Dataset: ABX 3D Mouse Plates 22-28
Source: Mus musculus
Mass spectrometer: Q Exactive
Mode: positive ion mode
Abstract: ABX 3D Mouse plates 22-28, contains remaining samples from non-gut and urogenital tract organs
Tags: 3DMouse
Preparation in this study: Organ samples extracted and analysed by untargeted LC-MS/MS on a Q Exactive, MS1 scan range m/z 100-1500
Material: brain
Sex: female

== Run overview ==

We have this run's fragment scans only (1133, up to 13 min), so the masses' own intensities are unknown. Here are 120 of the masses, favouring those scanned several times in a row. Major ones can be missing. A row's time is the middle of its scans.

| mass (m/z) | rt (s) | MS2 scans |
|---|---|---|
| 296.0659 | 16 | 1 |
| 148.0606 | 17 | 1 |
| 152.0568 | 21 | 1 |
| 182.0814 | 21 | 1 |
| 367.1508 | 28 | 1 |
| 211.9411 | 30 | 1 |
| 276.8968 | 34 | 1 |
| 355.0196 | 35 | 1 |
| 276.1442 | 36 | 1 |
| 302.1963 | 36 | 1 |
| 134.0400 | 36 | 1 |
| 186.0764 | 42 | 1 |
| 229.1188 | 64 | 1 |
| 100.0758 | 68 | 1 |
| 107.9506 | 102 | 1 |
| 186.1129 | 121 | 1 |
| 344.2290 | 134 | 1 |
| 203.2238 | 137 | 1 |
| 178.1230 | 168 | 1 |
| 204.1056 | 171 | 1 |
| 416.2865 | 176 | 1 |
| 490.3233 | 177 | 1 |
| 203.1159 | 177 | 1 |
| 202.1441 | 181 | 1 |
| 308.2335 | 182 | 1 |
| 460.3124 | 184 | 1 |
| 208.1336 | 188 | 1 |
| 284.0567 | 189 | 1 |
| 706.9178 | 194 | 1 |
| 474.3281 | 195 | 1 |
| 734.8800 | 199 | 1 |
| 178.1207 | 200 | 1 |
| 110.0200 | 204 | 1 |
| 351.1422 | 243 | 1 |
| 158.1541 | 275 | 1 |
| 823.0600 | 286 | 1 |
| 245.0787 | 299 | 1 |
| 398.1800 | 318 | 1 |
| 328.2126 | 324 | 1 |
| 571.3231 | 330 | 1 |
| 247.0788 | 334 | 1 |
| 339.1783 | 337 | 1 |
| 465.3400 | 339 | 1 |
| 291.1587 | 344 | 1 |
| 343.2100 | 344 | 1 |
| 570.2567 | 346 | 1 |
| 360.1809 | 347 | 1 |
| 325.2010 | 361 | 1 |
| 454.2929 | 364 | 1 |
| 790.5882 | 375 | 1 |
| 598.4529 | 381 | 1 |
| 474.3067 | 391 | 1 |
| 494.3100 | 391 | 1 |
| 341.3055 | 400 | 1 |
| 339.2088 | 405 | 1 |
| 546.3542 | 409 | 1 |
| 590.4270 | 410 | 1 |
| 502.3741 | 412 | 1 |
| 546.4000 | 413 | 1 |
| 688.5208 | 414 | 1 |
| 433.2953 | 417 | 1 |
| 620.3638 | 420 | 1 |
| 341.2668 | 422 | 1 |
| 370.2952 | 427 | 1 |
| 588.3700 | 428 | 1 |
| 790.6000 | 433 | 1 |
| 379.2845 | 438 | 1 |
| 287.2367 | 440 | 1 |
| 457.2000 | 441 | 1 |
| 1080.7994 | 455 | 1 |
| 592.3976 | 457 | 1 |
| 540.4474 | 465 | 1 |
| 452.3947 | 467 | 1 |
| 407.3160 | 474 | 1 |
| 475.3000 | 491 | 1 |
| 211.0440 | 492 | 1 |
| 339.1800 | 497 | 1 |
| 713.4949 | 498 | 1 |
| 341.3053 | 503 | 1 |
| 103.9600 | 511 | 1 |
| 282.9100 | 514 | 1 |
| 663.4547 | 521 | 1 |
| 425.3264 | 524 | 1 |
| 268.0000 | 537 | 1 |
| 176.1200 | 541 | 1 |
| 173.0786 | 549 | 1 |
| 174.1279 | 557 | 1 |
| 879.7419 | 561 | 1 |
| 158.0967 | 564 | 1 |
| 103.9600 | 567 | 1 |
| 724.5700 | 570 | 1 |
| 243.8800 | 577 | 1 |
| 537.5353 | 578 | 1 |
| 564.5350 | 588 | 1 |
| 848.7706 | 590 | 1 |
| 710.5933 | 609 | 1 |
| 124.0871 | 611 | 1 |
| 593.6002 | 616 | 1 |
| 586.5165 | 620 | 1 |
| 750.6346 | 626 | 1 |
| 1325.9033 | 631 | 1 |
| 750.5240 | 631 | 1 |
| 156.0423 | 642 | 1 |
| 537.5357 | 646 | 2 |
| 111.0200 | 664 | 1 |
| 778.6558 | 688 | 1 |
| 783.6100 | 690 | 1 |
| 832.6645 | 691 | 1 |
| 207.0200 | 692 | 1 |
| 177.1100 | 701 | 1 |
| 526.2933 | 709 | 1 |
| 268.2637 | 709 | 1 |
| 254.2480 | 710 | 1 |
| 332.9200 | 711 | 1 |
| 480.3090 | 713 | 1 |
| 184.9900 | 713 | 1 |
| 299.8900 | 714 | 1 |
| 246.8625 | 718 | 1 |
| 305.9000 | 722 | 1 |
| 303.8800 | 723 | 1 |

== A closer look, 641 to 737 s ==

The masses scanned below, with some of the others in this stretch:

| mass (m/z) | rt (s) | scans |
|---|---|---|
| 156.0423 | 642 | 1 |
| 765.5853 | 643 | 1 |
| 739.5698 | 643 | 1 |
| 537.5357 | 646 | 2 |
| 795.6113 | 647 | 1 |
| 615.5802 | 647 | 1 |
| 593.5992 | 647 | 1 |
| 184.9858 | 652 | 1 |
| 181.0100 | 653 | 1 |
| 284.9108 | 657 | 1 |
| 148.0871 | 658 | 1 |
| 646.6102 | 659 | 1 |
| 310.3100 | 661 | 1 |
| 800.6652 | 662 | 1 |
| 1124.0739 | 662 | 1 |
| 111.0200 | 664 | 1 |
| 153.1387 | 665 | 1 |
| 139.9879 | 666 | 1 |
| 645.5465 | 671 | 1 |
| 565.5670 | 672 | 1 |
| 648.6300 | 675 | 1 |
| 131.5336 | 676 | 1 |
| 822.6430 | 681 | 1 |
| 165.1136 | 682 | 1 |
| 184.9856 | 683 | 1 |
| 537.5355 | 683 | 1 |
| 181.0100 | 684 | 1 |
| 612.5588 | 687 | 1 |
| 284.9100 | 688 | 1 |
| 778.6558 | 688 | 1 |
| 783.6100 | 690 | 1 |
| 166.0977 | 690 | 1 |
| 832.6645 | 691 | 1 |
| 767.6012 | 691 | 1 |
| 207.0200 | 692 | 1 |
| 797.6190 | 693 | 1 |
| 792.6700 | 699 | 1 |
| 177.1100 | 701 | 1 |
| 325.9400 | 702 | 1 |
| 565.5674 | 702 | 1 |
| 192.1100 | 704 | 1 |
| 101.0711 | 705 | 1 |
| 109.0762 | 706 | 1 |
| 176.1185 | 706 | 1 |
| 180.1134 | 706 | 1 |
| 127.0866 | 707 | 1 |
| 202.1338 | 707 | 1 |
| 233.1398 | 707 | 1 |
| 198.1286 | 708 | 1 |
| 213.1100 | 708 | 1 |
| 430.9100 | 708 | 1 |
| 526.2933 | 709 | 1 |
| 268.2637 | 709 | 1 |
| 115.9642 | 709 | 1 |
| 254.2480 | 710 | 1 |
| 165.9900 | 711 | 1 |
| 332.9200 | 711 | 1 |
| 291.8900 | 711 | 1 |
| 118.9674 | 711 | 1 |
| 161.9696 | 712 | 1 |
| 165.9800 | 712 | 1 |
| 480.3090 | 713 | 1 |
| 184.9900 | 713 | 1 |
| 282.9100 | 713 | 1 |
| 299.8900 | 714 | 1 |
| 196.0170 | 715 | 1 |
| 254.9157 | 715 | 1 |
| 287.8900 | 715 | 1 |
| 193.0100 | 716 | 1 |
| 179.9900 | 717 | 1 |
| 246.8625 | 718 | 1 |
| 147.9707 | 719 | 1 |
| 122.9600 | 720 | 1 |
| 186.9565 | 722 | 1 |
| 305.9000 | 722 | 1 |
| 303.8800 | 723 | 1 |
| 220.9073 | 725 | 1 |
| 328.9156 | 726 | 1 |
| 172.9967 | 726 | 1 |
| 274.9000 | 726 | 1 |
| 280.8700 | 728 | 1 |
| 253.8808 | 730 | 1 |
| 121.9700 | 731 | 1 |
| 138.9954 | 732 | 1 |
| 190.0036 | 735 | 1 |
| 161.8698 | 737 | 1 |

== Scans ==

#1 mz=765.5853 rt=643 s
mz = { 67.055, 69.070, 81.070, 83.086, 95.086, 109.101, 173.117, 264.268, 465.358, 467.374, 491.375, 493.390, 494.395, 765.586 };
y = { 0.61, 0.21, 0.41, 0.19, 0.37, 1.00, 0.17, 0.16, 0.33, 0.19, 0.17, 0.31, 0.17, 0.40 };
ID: By mass alone: 173.117 C9H17O3+, 109.101 C8H13+, 95.086 C7H11+, 83.086 C6H11+, 81.070 C6H9+, 69.070 C5H9+, 67.055 C5H7+.

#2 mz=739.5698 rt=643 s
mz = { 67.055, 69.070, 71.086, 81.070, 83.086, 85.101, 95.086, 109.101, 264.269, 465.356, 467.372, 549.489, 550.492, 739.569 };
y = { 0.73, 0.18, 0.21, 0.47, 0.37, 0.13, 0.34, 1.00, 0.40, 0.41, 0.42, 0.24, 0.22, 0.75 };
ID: By mass alone: 109.101 C8H13+, 95.086 C7H11+, 85.101 C6H13+, 83.086 C6H11+, 81.070 C6H9+, 71.086 C5H11+, 69.070 C5H9+, 67.055 C5H7+.

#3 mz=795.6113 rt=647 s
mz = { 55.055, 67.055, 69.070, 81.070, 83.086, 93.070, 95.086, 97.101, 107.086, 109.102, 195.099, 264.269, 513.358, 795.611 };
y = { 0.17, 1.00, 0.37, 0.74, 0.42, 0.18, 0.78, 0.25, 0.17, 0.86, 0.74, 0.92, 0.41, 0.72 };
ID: Best ion formula, uncertain: C48H84NaO7+. This ion alone may not settle the call.
Fragment ions: 55.055: C4H7+ | 67.055: C5H7+ | 69.070: C5H9+ | 81.070: C6H9+ | 83.086: C6H11+ | 93.070: C7H9+ | 95.086: C7H11+ | 97.101: C7H13+ | 107.086: C8H11+ | 109.102: C8H13+ | 195.099: C9H16NaO3+ | 795.611: precursor

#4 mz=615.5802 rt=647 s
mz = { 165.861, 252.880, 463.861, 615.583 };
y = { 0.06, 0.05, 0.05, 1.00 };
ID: Ion formula C38H76N2NaO2+; adduct and structure open. This ion alone may not settle the call.

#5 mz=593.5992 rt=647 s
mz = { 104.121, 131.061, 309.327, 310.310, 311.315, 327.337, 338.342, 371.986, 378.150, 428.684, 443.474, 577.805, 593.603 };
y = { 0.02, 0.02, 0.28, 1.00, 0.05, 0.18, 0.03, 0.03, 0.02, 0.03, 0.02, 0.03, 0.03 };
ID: [M+H]+ of C38H76N2O2; probably CCCCCCCCCCCCCCCCCC(=O)NCCNC(=O)CCCCCCCCCCCCCCCCC or a near isomer. Class: Fatty Acyls.
Fragment ions: 309.327: C20H41N2+ | 310.310: C20H40NO+ | 327.337: C20H43N2O+ | 593.603: precursor

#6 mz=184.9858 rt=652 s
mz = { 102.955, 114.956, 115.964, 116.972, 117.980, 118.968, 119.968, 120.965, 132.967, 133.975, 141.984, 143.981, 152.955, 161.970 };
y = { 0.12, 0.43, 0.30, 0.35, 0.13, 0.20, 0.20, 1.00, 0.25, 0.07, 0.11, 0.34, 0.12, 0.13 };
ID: Likely inorganic or metal-containing ion.

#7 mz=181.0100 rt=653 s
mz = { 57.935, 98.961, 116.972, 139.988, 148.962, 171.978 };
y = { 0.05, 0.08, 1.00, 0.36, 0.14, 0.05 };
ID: Likely inorganic or metal-containing ion.

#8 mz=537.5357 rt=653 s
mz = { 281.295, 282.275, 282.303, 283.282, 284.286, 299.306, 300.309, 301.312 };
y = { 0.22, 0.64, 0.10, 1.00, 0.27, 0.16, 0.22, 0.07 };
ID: Ion formula C34H69N2O2+; adduct and structure open. This scan alone may not settle the call. Some main peaks are unassigned, so the spectrum may be mixed.

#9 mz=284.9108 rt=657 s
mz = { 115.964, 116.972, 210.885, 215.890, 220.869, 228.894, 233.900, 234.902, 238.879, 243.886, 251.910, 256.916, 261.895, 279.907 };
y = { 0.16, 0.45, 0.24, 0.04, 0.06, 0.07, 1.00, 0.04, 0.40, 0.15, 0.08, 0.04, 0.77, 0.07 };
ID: Likely inorganic or metal-containing ion.

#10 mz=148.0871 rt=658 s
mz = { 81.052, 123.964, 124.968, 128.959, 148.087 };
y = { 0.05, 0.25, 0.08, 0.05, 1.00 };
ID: Ion formula C8H10N3+; adduct and structure open. This scan alone may not settle the call.

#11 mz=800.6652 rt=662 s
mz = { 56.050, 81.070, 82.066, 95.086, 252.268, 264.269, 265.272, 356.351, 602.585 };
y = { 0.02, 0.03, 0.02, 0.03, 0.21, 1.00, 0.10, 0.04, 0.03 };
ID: [M+H]+ of HexCer 40:1;O3, C46H89NO9.
Fragment ions: 264.269: C18H34N+

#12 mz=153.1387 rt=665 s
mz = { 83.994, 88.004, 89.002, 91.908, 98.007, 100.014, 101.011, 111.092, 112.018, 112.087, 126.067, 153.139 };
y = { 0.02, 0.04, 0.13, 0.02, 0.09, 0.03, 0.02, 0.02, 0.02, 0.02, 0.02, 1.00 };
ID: Best ion formula, uncertain: C9H17N2+. This scan alone may not settle the call.

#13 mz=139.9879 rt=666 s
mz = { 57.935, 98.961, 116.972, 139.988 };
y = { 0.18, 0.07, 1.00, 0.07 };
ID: Likely inorganic or metal-containing ion.

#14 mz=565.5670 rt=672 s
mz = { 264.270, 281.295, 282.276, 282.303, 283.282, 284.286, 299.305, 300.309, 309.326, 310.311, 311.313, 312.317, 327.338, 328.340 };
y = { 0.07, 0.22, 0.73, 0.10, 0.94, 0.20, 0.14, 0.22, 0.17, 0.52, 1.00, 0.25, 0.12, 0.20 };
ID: Ion formula C36H73N2O2+; adduct and structure open. Some main peaks are unassigned, so the spectrum may be mixed.

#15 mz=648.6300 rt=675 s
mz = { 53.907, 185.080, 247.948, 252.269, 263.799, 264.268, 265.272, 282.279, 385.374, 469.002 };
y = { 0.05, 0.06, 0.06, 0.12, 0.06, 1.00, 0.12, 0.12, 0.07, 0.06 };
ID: Level 3: Cer 18:1;O2/24:1 | C42H81NO3 | [M+H]+.
Fragment ions: 252.269: C17H34N+ | 264.268: C18H34N+ | 282.279: C18H36NO+

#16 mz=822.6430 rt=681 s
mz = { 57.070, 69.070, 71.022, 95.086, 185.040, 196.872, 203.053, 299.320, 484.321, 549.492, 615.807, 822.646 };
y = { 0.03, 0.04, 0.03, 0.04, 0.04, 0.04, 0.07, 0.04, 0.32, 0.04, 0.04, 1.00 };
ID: Ion formula C46H89NNaO9+; adduct and structure open. This scan alone may not settle the call.

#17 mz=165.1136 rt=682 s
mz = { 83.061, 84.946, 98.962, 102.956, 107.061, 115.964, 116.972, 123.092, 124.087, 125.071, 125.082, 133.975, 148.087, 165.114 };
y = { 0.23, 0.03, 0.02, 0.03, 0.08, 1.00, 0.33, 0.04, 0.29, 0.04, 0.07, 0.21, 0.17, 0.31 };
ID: Best ion formula, uncertain: C8H13N4+. This scan alone may not settle the call. Some main peaks are unassigned, so the spectrum may be mixed.

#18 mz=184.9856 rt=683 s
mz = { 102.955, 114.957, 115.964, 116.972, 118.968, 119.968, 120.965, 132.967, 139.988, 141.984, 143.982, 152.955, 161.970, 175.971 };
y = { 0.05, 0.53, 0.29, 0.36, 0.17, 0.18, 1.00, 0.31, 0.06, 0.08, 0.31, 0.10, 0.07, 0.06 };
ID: Likely inorganic or metal-containing ion.

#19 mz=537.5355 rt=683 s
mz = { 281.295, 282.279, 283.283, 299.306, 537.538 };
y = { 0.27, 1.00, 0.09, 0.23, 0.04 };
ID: Tentatively N-[2-(hexadecanoylamino)ethyl]hexadecanamide, CCCCCCCCCCCCCCCC(=O)NCCNC(=O)CCCCCCCCCCCCCCC or a related isomer (C34H68N2O2, [M+H]+). Class: Fatty Acyls.
Fragment ions: 281.295: C18H37N2+ | 282.279: C18H36NO+ | 299.306: C18H39N2O+ | 537.538: precursor

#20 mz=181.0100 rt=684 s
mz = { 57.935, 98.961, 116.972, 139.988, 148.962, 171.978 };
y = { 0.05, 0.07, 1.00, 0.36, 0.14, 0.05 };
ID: Likely inorganic or metal-containing ion.

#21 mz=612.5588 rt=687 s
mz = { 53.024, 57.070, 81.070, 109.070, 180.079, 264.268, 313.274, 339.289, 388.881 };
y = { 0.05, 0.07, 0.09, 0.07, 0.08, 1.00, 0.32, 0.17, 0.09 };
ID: Ion formula C37H74NO5+; adduct and structure open.
Fragment ions: 57.070: C4H9+ | 81.070: C6H9+ | 264.268: C18H34N+ | 313.274: C19H37O3+ | 339.289: C21H39O3+

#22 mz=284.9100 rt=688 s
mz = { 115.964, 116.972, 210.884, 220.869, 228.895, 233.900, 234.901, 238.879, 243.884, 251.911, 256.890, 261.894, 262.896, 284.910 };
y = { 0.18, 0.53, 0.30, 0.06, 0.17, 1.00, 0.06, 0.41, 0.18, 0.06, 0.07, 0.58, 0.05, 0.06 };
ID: Likely inorganic or metal-containing ion.

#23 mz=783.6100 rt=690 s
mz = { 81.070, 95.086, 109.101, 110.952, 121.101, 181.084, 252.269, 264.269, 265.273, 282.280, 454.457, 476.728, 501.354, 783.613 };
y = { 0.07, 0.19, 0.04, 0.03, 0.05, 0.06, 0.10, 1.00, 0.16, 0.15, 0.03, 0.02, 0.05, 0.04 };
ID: Ion formula C47H84NaO7+; adduct and structure open. This ion alone may not settle the call. Some main peaks are unassigned, so the spectrum may be mixed.

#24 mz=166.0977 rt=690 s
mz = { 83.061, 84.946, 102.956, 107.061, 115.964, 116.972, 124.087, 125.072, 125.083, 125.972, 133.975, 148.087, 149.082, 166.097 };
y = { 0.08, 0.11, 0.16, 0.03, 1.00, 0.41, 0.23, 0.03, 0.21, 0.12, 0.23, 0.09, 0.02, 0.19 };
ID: Ion formula C8H12N3O+; adduct and structure open. This scan alone may not settle the call. Some main peaks are unassigned, so the spectrum may be mixed.

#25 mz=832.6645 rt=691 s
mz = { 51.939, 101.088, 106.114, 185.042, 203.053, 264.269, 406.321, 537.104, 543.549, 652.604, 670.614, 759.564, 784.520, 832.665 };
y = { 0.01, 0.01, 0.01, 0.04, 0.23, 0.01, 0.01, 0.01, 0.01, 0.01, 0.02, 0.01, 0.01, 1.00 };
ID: Best ion formula, uncertain: C48H91NNaO8+. Class: Sphingolipids.
Fragment ions: 185.042: C6H10NaO5+ | 203.053: C6H12NaO6+ | 264.269: C18H34N+ | 652.604: C42H79NNaO2+ | 832.665: precursor

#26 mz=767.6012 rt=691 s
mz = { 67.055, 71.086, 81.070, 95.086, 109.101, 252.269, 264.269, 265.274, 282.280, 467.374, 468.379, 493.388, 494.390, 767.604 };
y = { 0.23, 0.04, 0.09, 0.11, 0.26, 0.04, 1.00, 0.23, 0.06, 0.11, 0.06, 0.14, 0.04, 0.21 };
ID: By mass alone: 109.101 C8H13+, 95.086 C7H11+, 81.070 C6H9+, 67.055 C5H7+.

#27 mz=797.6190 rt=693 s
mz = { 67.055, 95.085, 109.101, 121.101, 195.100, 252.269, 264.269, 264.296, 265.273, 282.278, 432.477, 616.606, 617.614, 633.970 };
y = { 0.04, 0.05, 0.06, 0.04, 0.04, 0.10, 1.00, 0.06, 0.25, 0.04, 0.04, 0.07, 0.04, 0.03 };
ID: By mass alone: 109.101 C8H13+, 95.085 C7H11+.

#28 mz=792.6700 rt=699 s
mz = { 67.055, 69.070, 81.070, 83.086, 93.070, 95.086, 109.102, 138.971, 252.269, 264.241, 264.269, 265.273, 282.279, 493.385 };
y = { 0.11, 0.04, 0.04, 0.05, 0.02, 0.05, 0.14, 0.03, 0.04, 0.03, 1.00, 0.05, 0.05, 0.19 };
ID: By mass alone: 109.102 C8H13+, 83.086 C6H11+, 67.055 C5H7+.

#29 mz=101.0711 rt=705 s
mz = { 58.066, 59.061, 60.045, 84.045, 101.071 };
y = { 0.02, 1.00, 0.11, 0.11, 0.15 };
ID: Ion C4H9N2O+, likely [M+H]+ of C4H8N2O; structure open.
Fragment ions: 59.061: C2H7N2+ | 60.045: C2H6NO+ | 84.045: C4H6NO+ | 101.071: precursor

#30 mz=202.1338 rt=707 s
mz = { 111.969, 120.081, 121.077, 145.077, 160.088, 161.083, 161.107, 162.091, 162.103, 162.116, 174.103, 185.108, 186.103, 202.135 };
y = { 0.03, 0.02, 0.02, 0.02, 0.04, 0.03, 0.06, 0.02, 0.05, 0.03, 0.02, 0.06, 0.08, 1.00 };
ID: Best ion formula, uncertain: C12H16N3+.
Fragment ions: 120.081: C8H10N+ | 121.077: C7H9N2+ | 145.077: C9H9N2+ | 160.088: C9H10N3+ | 161.107: C10H13N2+ | 162.103: C9H12N3+ | 162.116: C10H14N2+• | 174.103: C10H12N3+ | 185.108: C12H13N2+ | 186.103: C11H12N3+ | 202.135: precursor

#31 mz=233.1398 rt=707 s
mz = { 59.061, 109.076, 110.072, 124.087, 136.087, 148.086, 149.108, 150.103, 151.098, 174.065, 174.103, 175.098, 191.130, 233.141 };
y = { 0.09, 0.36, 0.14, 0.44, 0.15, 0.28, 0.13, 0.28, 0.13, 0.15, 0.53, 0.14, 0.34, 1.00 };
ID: Best ion formula, uncertain: C12H17N4O+.
Fragment ions: 59.061: C2H7N2+ | 109.076: C6H9N2+ | 110.072: C5H8N3+ | 124.087: C6H10N3+ | 136.087: C7H10N3+ | 148.086: C8H10N3+ | 149.108: C9H13N2+ | 150.103: C8H12N3+ | 151.098: C7H11N4+ | 174.103: C10H12N3+ | 175.098: C9H11N4+ | 191.130: C10H15N4+ | 233.141: precursor

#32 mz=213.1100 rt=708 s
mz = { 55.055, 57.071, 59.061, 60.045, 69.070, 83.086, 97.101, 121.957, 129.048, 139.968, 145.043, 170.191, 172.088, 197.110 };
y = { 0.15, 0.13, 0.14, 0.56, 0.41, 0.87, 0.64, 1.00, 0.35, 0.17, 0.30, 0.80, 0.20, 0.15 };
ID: By mass alone: 97.101 C7H13+, 83.086 C6H11+, 69.070 C5H9+, 60.045 C2H6NO+, 59.061 C2H7N2+, 55.055 C4H7+.

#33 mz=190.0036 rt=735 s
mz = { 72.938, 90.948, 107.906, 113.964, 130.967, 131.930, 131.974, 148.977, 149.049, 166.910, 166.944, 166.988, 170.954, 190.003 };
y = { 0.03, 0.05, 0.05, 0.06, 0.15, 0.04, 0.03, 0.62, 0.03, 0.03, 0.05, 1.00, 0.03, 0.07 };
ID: Likely inorganic or metal-containing ion.

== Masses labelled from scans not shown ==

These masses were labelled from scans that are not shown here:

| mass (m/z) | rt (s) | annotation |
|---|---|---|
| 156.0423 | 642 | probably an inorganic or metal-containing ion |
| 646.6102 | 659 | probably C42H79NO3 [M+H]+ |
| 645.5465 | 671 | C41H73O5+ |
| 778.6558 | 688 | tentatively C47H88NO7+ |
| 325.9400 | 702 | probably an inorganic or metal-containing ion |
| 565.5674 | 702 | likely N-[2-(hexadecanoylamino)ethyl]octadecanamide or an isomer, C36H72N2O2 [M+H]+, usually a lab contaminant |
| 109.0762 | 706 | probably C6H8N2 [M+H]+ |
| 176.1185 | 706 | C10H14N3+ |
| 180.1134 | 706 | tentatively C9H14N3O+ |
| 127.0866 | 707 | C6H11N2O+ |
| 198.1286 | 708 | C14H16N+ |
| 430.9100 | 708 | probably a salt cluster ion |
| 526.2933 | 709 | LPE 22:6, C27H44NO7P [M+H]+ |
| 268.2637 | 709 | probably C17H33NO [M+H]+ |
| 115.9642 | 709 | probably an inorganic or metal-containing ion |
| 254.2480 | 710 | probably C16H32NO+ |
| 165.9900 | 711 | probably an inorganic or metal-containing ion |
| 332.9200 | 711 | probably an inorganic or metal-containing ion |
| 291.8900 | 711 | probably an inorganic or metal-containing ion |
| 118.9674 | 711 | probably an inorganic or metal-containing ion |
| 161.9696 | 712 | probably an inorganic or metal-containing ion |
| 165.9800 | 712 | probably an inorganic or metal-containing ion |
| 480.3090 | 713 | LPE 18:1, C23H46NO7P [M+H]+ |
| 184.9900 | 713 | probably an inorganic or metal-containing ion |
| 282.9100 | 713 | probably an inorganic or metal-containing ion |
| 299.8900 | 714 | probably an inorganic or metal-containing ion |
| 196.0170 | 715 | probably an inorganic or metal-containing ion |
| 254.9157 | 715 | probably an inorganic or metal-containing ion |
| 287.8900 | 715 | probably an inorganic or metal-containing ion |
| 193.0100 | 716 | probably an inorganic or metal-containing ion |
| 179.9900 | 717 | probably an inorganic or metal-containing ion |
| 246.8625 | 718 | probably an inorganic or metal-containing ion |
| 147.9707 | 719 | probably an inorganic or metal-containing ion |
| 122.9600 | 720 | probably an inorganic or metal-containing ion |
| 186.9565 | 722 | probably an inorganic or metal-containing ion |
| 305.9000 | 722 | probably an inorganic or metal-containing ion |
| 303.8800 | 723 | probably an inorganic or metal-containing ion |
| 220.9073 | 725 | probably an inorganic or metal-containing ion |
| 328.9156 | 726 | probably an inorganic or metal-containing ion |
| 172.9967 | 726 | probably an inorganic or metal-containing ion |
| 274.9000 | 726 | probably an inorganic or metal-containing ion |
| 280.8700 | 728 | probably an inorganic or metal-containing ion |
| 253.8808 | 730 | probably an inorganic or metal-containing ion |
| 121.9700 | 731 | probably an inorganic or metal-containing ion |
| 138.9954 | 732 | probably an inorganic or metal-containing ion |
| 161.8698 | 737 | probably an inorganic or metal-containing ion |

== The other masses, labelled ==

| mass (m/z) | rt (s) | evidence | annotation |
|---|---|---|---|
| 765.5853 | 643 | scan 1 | not assigned |
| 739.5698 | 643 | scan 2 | not assigned |
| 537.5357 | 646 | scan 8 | probably C34H69N2O2+ (the spectrum may be mixed) |
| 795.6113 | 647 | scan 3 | tentatively C48H84NaO7+ |
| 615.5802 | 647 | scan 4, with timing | probably [M+Na]+ of the molecule that gives 593.5992 (C38H76N2O2), usually a lab contaminant |
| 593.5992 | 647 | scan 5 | likely CCCCCCCCCCCCCCCCCC(=O)NCCNC(=O)CCCCCCCCCCCCCCCCC or an isomer, C38H76N2O2 [M+H]+, usually a lab contaminant |
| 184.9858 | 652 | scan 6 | probably an inorganic or metal-containing ion |
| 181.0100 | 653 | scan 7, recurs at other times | probably an inorganic or metal-containing ion (perhaps background, or a peak's tail) |
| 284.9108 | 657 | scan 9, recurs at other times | probably an inorganic or metal-containing ion (perhaps background, or a peak's tail) |
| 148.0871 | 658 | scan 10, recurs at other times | probably C8H10N3+ (perhaps background, or a peak's tail) |
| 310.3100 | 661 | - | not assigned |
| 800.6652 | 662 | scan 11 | HexCer 40:1;O3, C46H89NO9 [M+H]+ |
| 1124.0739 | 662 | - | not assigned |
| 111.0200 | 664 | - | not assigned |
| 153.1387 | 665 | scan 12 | tentatively C9H17N2+ |
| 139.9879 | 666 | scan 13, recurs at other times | probably an inorganic or metal-containing ion (perhaps background, or a peak's tail) |
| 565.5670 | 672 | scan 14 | probably C36H73N2O2+ (the spectrum may be mixed) |
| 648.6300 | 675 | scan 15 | Cer 18:1;O2/24:1, C42H81NO3 [M+H]+ |
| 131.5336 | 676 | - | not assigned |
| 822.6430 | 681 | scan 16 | probably C46H89NNaO9+ |
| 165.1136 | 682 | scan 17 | tentatively C8H13N4+ (the spectrum may be mixed) |
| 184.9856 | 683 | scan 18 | probably an inorganic or metal-containing ion |
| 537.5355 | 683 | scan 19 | tentatively N-[2-(hexadecanoylamino)ethyl]hexadecanamide or an isomer, C34H68N2O2 [M+H]+, usually a lab contaminant |
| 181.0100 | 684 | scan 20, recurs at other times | probably an inorganic or metal-containing ion (perhaps background, or a peak's tail) |
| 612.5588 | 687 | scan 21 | C37H74NO5+ |
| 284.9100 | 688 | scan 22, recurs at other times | probably an inorganic or metal-containing ion (perhaps background, or a peak's tail) |
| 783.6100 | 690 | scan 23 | probably C47H84NaO7+ (the spectrum may be mixed) |
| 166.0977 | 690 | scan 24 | probably C8H12N3O+ (the spectrum may be mixed) |
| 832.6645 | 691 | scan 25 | tentatively C48H91NNaO8+ |
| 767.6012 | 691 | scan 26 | not assigned |
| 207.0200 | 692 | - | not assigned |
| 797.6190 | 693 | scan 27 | not assigned |
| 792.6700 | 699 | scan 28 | not assigned |
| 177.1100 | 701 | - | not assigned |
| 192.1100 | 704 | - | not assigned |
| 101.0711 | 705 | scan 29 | probably C4H8N2O [M+H]+ |
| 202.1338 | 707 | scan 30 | tentatively C12H16N3+ |
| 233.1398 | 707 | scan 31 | tentatively C12H17N4O+ |
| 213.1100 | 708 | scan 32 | not assigned |
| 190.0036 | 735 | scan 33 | probably an inorganic or metal-containing ion |

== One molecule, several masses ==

- At 647 s, 2 masses probably come from one molecule, likely CCCCCCCCCCCCCCCCCC(=O)NCCNC(=O)CCCCCCCCCCCCCCCCC or an isomer (C38H76N2O2), usually a lab contaminant: 593.5992 [M+H]+ and 615.5802 [M+Na]+.